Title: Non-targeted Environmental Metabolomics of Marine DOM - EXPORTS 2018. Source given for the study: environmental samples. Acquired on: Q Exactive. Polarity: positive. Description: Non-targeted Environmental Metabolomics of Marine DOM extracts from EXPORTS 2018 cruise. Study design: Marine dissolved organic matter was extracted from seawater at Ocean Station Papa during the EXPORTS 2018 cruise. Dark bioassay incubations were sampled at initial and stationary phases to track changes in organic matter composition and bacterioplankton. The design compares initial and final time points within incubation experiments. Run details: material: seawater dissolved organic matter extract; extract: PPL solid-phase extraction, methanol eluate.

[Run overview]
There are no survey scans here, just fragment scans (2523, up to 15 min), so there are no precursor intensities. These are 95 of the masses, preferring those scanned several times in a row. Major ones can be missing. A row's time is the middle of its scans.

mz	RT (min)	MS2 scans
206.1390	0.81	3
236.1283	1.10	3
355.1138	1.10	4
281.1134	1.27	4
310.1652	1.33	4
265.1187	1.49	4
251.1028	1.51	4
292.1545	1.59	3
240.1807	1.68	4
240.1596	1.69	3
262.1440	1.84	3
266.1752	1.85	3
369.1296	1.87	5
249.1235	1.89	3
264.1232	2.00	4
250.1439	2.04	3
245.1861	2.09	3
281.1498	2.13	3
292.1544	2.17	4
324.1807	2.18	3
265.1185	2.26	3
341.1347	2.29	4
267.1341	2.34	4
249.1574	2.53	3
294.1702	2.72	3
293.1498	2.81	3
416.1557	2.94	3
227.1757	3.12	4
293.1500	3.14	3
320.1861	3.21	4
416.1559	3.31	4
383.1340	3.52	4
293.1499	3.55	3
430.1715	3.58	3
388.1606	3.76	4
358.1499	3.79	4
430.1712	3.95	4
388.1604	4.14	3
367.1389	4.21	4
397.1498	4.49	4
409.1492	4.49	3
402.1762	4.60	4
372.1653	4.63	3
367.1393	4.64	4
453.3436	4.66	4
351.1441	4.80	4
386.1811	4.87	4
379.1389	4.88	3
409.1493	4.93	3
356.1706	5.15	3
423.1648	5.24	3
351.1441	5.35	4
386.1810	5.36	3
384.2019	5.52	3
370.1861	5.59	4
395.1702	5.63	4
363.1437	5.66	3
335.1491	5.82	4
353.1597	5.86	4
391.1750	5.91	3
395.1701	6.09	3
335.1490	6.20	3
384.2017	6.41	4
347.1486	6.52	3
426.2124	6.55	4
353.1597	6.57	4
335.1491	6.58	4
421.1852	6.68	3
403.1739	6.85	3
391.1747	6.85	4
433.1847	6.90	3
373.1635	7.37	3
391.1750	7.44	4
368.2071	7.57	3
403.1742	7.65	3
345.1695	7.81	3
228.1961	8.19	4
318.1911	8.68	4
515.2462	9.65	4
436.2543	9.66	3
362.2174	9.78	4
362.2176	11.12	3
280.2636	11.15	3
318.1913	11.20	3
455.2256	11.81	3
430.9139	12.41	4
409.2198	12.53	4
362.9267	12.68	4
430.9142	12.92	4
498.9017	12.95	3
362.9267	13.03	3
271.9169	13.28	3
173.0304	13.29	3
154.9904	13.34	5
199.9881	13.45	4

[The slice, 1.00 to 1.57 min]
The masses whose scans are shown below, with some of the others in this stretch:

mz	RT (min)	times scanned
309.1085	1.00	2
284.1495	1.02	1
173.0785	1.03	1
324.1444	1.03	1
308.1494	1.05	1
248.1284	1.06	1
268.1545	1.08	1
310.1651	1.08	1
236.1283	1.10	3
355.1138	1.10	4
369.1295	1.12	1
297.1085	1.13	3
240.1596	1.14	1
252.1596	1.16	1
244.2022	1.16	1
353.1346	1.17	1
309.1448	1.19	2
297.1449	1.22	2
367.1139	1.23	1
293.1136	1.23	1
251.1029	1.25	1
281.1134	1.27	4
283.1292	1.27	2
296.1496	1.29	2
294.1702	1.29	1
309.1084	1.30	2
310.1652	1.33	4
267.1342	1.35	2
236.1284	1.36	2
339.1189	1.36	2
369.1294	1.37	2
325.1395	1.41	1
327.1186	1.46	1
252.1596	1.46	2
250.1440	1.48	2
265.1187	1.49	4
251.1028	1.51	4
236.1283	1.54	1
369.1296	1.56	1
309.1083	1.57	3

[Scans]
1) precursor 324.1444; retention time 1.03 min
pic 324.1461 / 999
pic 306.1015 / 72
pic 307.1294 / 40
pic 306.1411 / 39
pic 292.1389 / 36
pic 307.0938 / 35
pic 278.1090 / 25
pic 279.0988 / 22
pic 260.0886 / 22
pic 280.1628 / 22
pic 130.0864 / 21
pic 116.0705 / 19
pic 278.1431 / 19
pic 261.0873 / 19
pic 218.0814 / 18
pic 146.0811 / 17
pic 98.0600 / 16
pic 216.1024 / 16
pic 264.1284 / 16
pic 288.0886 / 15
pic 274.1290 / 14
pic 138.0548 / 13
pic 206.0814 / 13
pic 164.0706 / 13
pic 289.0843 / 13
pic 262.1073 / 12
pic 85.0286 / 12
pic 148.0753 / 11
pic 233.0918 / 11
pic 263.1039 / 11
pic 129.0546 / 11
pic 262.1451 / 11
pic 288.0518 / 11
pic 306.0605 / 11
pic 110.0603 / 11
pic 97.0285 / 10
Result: Low-mass fragments fit 146.0811 C6H12NO3+, 138.0548 C7H8NO2+, 130.0864 C6H12NO2+, 116.0705 C5H10NO2+, 98.0600 C5H8NO+. No confident formula. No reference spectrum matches.

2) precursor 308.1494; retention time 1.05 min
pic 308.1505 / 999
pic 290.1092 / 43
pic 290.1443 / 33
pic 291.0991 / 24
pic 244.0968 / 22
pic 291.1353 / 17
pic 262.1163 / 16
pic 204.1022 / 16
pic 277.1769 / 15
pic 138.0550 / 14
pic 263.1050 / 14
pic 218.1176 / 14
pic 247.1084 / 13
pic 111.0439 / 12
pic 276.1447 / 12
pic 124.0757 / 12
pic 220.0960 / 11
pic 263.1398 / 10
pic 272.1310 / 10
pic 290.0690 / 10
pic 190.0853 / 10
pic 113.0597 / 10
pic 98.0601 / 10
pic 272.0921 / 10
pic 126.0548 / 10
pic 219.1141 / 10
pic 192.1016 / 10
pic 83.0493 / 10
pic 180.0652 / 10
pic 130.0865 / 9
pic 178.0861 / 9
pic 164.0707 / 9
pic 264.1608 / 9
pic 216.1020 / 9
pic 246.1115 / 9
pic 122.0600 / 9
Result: Neutral losses: CO2 to 264.1608. Tentative composition C16H22NO5+.

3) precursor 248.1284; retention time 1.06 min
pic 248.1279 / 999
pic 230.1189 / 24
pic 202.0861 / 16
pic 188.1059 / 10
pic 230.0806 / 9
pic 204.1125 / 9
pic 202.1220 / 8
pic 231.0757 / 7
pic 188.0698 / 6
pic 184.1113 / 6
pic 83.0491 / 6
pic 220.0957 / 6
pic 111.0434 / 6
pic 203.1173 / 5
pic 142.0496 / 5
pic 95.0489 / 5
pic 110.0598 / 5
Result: Neutral losses: H2O to 230.1189, CH2O2 to 202.1220, C2H6O to 202.0861, CH2O2 + H2O to 184.1113. Ion formula C14H18NO3+; adduct and structure open. This scan alone may not settle the call.

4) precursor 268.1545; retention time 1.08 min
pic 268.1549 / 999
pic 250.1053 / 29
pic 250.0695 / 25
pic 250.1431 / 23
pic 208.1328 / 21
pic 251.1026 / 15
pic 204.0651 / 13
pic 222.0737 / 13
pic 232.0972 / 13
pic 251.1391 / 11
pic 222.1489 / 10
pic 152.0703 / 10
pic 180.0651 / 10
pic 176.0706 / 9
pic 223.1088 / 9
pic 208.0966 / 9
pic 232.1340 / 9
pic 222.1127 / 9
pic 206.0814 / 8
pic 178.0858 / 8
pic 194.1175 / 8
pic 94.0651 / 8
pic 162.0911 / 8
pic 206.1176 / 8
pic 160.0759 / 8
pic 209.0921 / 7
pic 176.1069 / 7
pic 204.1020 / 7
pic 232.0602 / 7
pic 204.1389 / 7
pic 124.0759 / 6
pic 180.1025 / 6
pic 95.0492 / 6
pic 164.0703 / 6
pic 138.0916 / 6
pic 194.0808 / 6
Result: Neutral losses: H2O to 250.1431, 2 H2O to 232.1340, CH2O2 to 222.1489, C2H4O2 to 208.1328. Ion C14H22NO4+, likely [M+H]+ of C14H21NO4; structure open. This scan alone may not settle the call.
Ranked candidates for C14H21NO4 [M+H]+:
  Aspersitin, CCC(C)C(=O)C1=C(N)C(C)(O)C(=O)C(C)=C1OC 11%
  other 89%

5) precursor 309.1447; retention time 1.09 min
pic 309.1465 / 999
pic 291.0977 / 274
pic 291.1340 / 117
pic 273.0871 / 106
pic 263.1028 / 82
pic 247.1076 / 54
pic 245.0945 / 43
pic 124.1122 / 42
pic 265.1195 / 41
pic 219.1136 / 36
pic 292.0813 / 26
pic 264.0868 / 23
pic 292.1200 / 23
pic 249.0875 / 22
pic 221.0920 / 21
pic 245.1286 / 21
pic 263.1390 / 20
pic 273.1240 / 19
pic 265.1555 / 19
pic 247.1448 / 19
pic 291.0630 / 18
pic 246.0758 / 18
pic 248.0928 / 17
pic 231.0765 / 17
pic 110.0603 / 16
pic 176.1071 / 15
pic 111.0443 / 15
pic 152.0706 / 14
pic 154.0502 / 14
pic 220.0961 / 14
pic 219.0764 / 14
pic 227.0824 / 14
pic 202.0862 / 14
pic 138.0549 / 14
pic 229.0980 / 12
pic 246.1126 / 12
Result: Neutral losses: H2O to 291.1340, C2H6O to 263.1028. Ion formula C15H21N2O5+; adduct and structure open.

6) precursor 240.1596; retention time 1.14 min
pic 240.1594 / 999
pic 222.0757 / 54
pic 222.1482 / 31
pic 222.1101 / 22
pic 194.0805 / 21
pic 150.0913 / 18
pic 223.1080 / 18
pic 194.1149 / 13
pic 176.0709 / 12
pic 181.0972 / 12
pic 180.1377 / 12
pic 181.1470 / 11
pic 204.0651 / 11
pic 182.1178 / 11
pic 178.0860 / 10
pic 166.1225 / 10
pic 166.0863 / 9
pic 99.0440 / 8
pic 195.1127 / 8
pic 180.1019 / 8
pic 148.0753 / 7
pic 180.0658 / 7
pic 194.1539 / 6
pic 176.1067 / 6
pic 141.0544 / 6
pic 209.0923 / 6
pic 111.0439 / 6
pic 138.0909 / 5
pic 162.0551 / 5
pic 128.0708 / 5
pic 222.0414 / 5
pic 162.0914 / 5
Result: Neutral losses: H2O to 222.1482, CH2O2 to 194.1539, C2H4O2 to 180.1377. Tentative composition C13H22NO3+. This scan alone may not settle the call.

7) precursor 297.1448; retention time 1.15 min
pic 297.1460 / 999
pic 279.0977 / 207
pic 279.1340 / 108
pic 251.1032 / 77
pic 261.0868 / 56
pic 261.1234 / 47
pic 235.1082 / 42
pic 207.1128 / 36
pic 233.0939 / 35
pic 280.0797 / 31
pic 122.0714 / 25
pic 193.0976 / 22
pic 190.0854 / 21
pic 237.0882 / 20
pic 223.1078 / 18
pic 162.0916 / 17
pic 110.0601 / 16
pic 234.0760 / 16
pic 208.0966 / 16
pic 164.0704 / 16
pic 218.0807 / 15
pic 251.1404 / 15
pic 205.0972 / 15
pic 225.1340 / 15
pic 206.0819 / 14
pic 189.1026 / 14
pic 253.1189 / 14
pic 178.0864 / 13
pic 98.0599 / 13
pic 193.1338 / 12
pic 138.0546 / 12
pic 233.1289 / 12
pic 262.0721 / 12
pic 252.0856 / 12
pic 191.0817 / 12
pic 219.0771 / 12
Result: Neutral losses: H2O to 279.1340, 2 H2O to 261.1234, C2H6O to 251.1032. Tentative composition C14H21N2O5+. This ion alone may not settle the call.

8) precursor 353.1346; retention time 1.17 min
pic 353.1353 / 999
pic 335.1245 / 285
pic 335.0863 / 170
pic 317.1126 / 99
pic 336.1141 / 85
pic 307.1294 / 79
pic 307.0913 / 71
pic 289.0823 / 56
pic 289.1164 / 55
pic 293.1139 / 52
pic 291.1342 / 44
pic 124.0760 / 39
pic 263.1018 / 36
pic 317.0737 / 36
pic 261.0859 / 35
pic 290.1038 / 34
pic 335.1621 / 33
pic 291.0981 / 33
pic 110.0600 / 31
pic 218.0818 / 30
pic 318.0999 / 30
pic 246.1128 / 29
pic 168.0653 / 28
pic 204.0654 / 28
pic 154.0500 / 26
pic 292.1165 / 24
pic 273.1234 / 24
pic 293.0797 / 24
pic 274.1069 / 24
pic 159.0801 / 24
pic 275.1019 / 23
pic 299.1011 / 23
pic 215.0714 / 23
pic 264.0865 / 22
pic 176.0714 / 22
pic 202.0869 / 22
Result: Neutral losses: H2O to 335.1245, 2 H2O to 317.1126, CH2O2 to 307.1294, C2H4O2 to 293.1139. Tentative composition C16H21N2O7+.

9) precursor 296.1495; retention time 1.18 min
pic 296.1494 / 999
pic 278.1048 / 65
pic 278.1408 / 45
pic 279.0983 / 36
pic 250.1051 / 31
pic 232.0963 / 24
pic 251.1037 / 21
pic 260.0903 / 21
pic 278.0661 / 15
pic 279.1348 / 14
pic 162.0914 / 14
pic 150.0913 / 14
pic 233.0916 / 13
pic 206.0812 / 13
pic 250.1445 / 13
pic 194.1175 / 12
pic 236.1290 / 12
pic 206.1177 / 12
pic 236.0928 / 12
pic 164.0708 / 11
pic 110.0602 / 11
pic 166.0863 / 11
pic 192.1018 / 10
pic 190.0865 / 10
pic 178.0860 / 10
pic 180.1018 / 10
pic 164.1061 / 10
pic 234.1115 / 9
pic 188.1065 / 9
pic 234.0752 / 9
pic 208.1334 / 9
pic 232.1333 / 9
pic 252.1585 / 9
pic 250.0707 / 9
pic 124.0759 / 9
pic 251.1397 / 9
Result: Neutral losses: CH2O2 to 250.1445, C2H4O2 to 236.1290, CH2O2 + H2O to 232.1333, C6H10O4 to 150.0913. Ion formula C15H22NO5+; adduct and structure open. This ion alone may not settle the call.

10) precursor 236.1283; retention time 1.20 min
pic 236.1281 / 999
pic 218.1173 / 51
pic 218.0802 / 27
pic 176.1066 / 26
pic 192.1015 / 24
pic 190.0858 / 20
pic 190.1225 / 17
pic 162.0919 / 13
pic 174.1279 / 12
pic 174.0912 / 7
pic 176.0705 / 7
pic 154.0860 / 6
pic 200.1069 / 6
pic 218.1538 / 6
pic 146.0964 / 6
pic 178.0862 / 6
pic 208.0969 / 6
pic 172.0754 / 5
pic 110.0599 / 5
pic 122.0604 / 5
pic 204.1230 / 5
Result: Neutral losses: H2O to 218.1173, CH2O2 to 190.1225, C2H6O to 190.0858, C2H4O2 to 176.1066. Ion C13H18NO3+, likely [M+H]+ of C13H17NO3; structure open.
Ranked candidates for C13H17NO3 [M+H]+:
  Virosine B, O=C1C=C2CC3C(O)CC2(O1)C1CCCCN31 17%
  O=C1C=C2CC(O)C3CC2(O1)C1CCCCN31 4%
  O=C1C=C2C(O)CC3CC2(O1)C1CCCCN31 3%
  other 76%

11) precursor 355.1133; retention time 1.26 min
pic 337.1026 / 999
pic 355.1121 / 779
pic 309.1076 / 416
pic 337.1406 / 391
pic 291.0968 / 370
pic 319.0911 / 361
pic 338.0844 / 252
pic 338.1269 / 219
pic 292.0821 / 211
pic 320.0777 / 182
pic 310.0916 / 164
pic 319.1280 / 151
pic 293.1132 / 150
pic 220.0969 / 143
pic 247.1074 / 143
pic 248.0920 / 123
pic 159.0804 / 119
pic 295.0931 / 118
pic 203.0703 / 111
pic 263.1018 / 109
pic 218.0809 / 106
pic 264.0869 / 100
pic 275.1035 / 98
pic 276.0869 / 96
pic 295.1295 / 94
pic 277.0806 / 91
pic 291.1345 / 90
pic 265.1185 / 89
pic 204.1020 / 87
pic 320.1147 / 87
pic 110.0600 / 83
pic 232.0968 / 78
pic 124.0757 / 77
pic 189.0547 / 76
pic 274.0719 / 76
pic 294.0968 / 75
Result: Neutral losses: H2O to 337.1026, 2 H2O to 319.0911, CH2O2 to 309.1076, CH2O2 + H2O to 291.0968. Ion C15H19N2O8+, likely [M+H]+ of C15H18N2O8; structure open.

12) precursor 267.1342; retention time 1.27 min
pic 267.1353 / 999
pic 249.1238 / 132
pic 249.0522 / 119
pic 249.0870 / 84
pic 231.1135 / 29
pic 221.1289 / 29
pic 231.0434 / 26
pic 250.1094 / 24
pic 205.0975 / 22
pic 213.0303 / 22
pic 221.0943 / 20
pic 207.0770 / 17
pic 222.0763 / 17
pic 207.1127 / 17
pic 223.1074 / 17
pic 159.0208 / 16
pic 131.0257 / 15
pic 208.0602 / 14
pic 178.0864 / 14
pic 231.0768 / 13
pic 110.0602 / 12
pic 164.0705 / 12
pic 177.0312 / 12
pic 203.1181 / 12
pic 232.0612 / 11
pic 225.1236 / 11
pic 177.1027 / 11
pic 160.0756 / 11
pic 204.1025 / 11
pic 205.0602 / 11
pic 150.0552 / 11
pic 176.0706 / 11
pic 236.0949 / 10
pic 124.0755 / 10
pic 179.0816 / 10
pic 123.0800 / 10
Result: Neutral losses: H2O to 249.1238, 2 H2O to 231.1135, C2H7N to 222.0763, CH2O2 to 221.1289. Tentative composition C13H19N2O4+. This scan alone may not settle the call.

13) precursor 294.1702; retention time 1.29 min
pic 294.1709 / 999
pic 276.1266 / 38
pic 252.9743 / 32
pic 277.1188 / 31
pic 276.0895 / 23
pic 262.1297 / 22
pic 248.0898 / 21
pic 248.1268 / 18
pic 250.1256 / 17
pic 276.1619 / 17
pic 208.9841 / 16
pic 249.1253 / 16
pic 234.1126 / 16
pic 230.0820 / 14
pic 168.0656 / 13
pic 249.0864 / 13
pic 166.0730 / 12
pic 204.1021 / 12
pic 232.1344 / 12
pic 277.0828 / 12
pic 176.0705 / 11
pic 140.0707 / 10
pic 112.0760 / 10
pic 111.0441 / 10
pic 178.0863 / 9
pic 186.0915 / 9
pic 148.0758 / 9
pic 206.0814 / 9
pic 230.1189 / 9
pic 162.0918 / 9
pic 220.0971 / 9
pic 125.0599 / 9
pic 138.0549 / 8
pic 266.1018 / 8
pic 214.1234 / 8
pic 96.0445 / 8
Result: Tentative composition C16H24NO4+.

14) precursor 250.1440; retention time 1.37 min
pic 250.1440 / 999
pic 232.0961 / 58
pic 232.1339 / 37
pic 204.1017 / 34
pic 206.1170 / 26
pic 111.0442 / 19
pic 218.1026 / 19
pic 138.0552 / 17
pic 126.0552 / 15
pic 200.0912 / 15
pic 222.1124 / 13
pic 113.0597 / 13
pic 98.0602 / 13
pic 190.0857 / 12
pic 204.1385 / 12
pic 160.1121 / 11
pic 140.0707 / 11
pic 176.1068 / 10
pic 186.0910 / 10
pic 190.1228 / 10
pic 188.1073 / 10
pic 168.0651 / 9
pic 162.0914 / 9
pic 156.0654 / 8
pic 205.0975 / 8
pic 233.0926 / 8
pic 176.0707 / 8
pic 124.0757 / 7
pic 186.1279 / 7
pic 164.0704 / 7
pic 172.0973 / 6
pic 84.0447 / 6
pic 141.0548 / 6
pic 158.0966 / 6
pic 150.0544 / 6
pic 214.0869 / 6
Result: Neutral losses: H2O to 232.1339, C2H4 to 222.1124, CH2O2 to 204.1385, C2H6O to 204.1017. Ion formula C14H20NO3+; adduct and structure open.

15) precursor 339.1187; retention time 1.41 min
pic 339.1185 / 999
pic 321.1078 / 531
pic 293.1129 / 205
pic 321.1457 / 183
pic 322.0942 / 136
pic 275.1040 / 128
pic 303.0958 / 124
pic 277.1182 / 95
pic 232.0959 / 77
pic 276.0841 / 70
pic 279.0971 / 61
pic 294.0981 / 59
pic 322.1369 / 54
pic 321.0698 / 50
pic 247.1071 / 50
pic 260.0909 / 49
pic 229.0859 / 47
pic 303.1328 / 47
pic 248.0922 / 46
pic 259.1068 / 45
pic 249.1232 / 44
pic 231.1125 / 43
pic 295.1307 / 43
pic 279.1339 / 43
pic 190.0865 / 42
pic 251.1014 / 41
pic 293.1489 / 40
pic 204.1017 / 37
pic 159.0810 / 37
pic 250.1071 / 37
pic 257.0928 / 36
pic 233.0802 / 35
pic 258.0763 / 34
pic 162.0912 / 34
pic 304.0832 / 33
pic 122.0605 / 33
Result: Neutral losses: H2O to 321.1078, CH3NO to 294.0981, CH2O2 to 293.1129, C2H4O2 to 279.0971. Ion C15H19N2O7+, likely [M+H]+ of C15H18N2O7; structure open.

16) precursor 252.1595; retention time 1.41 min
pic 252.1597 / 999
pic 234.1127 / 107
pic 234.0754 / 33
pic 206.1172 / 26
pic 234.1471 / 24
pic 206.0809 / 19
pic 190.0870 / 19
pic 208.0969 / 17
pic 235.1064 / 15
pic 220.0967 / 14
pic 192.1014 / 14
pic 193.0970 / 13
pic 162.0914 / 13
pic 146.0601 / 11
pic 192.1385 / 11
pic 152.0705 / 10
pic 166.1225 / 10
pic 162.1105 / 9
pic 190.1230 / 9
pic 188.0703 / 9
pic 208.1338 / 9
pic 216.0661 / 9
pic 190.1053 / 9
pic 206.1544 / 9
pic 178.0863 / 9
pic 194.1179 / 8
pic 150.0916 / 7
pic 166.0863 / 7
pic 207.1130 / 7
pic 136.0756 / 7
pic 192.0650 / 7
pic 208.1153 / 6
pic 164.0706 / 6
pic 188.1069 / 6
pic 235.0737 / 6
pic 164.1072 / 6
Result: Neutral losses: C2H6O to 206.1172, C2H4O2 to 192.1385. Tentative composition C14H22NO3+.

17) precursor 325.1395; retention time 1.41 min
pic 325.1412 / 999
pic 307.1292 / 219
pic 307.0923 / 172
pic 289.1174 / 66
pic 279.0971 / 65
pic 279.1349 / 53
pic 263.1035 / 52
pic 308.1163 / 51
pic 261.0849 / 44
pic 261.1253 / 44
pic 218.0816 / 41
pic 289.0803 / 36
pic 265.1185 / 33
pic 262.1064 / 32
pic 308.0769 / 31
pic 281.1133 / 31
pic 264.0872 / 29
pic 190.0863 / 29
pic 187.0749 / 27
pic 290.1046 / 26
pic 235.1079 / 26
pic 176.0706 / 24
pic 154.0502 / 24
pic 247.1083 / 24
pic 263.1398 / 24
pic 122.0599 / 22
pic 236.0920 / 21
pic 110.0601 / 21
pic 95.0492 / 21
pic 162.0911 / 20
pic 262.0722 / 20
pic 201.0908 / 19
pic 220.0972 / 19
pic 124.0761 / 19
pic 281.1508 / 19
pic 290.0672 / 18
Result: Neutral losses: H2O to 307.1292, 2 H2O to 289.1174, CH2O2 to 279.1349, C2H6O to 279.0971. Ion C15H21N2O6+, likely [M+H]+ of C15H20N2O6; structure open.

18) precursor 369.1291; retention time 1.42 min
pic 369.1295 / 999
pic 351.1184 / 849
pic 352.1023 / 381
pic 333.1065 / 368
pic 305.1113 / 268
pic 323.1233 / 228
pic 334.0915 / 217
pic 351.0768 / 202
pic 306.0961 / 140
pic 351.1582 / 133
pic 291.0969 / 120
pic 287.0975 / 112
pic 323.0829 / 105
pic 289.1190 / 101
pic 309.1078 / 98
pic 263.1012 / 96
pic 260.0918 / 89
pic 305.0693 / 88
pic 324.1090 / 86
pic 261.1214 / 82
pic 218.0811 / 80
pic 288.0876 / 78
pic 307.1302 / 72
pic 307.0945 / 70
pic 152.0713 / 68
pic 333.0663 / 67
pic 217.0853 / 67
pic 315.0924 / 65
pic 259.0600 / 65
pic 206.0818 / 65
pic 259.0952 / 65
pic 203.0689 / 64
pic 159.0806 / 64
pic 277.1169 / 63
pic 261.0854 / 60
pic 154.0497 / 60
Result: Neutral losses: NH3 to 352.1023, H2O to 351.1184, H2O + NH3 to 334.0915, CH2O2 to 323.1233. Low-mass fragments fit 154.0497 C7H8NO3+. No confident formula. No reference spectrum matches.

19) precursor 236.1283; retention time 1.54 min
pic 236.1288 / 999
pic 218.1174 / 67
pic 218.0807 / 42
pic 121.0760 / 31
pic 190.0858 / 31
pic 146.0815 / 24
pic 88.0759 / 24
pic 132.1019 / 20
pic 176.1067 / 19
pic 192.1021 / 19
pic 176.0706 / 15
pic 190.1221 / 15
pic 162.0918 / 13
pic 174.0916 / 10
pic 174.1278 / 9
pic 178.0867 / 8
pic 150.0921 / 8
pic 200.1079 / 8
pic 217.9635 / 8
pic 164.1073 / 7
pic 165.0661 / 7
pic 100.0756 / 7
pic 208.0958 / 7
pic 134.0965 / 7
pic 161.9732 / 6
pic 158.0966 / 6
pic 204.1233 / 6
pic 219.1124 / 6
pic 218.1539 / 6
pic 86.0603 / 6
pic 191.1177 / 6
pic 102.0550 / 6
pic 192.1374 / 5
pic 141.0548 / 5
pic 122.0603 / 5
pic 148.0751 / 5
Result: Neutral losses: H2O to 218.1174, CH2O2 to 190.1221, C2H6O to 190.0858, C2H4O2 to 176.1067. Ion C13H18NO3+, likely [M+H]+ of C13H17NO3; structure open.

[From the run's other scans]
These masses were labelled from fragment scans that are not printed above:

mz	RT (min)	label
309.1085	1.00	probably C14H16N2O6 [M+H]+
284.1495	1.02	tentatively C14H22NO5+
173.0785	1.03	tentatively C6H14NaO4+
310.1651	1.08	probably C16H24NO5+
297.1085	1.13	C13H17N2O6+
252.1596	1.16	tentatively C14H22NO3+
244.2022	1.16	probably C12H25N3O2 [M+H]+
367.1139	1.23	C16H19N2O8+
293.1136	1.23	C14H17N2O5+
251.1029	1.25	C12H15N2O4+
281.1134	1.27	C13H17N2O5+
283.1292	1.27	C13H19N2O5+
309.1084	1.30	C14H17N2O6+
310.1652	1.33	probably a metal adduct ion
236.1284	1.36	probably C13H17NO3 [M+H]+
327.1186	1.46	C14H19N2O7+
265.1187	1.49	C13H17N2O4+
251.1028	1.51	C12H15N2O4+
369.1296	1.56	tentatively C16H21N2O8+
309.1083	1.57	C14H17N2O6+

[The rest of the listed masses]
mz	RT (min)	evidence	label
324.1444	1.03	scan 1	unknown
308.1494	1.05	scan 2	tentatively C16H22NO5+
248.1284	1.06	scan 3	probably C14H18NO3+
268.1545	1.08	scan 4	probably C14H21NO4 [M+H]+
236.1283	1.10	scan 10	probably C13H17NO3 [M+H]+
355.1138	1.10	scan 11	probably C15H18N2O8 [M+H]+
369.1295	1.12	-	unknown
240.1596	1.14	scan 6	tentatively C13H22NO3+
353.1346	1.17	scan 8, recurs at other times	tentatively C16H21N2O7+ (perhaps background, or a peak's tail)
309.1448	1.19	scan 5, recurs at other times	probably C15H21N2O5+ (perhaps background, or a peak's tail)
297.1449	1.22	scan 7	tentatively C14H21N2O5+
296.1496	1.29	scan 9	probably C15H22NO5+
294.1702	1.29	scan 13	tentatively C16H24NO4+
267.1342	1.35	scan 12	tentatively C13H19N2O4+
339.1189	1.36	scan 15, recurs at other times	probably C15H18N2O7 [M+H]+ (perhaps background, or a peak's tail)
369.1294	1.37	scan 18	unknown
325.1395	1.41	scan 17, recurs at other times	probably C15H20N2O6 [M+H]+ (perhaps background, or a peak's tail)
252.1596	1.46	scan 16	tentatively C14H22NO3+
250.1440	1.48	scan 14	C14H20NO3+
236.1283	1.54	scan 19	probably C13H17NO3 [M+H]+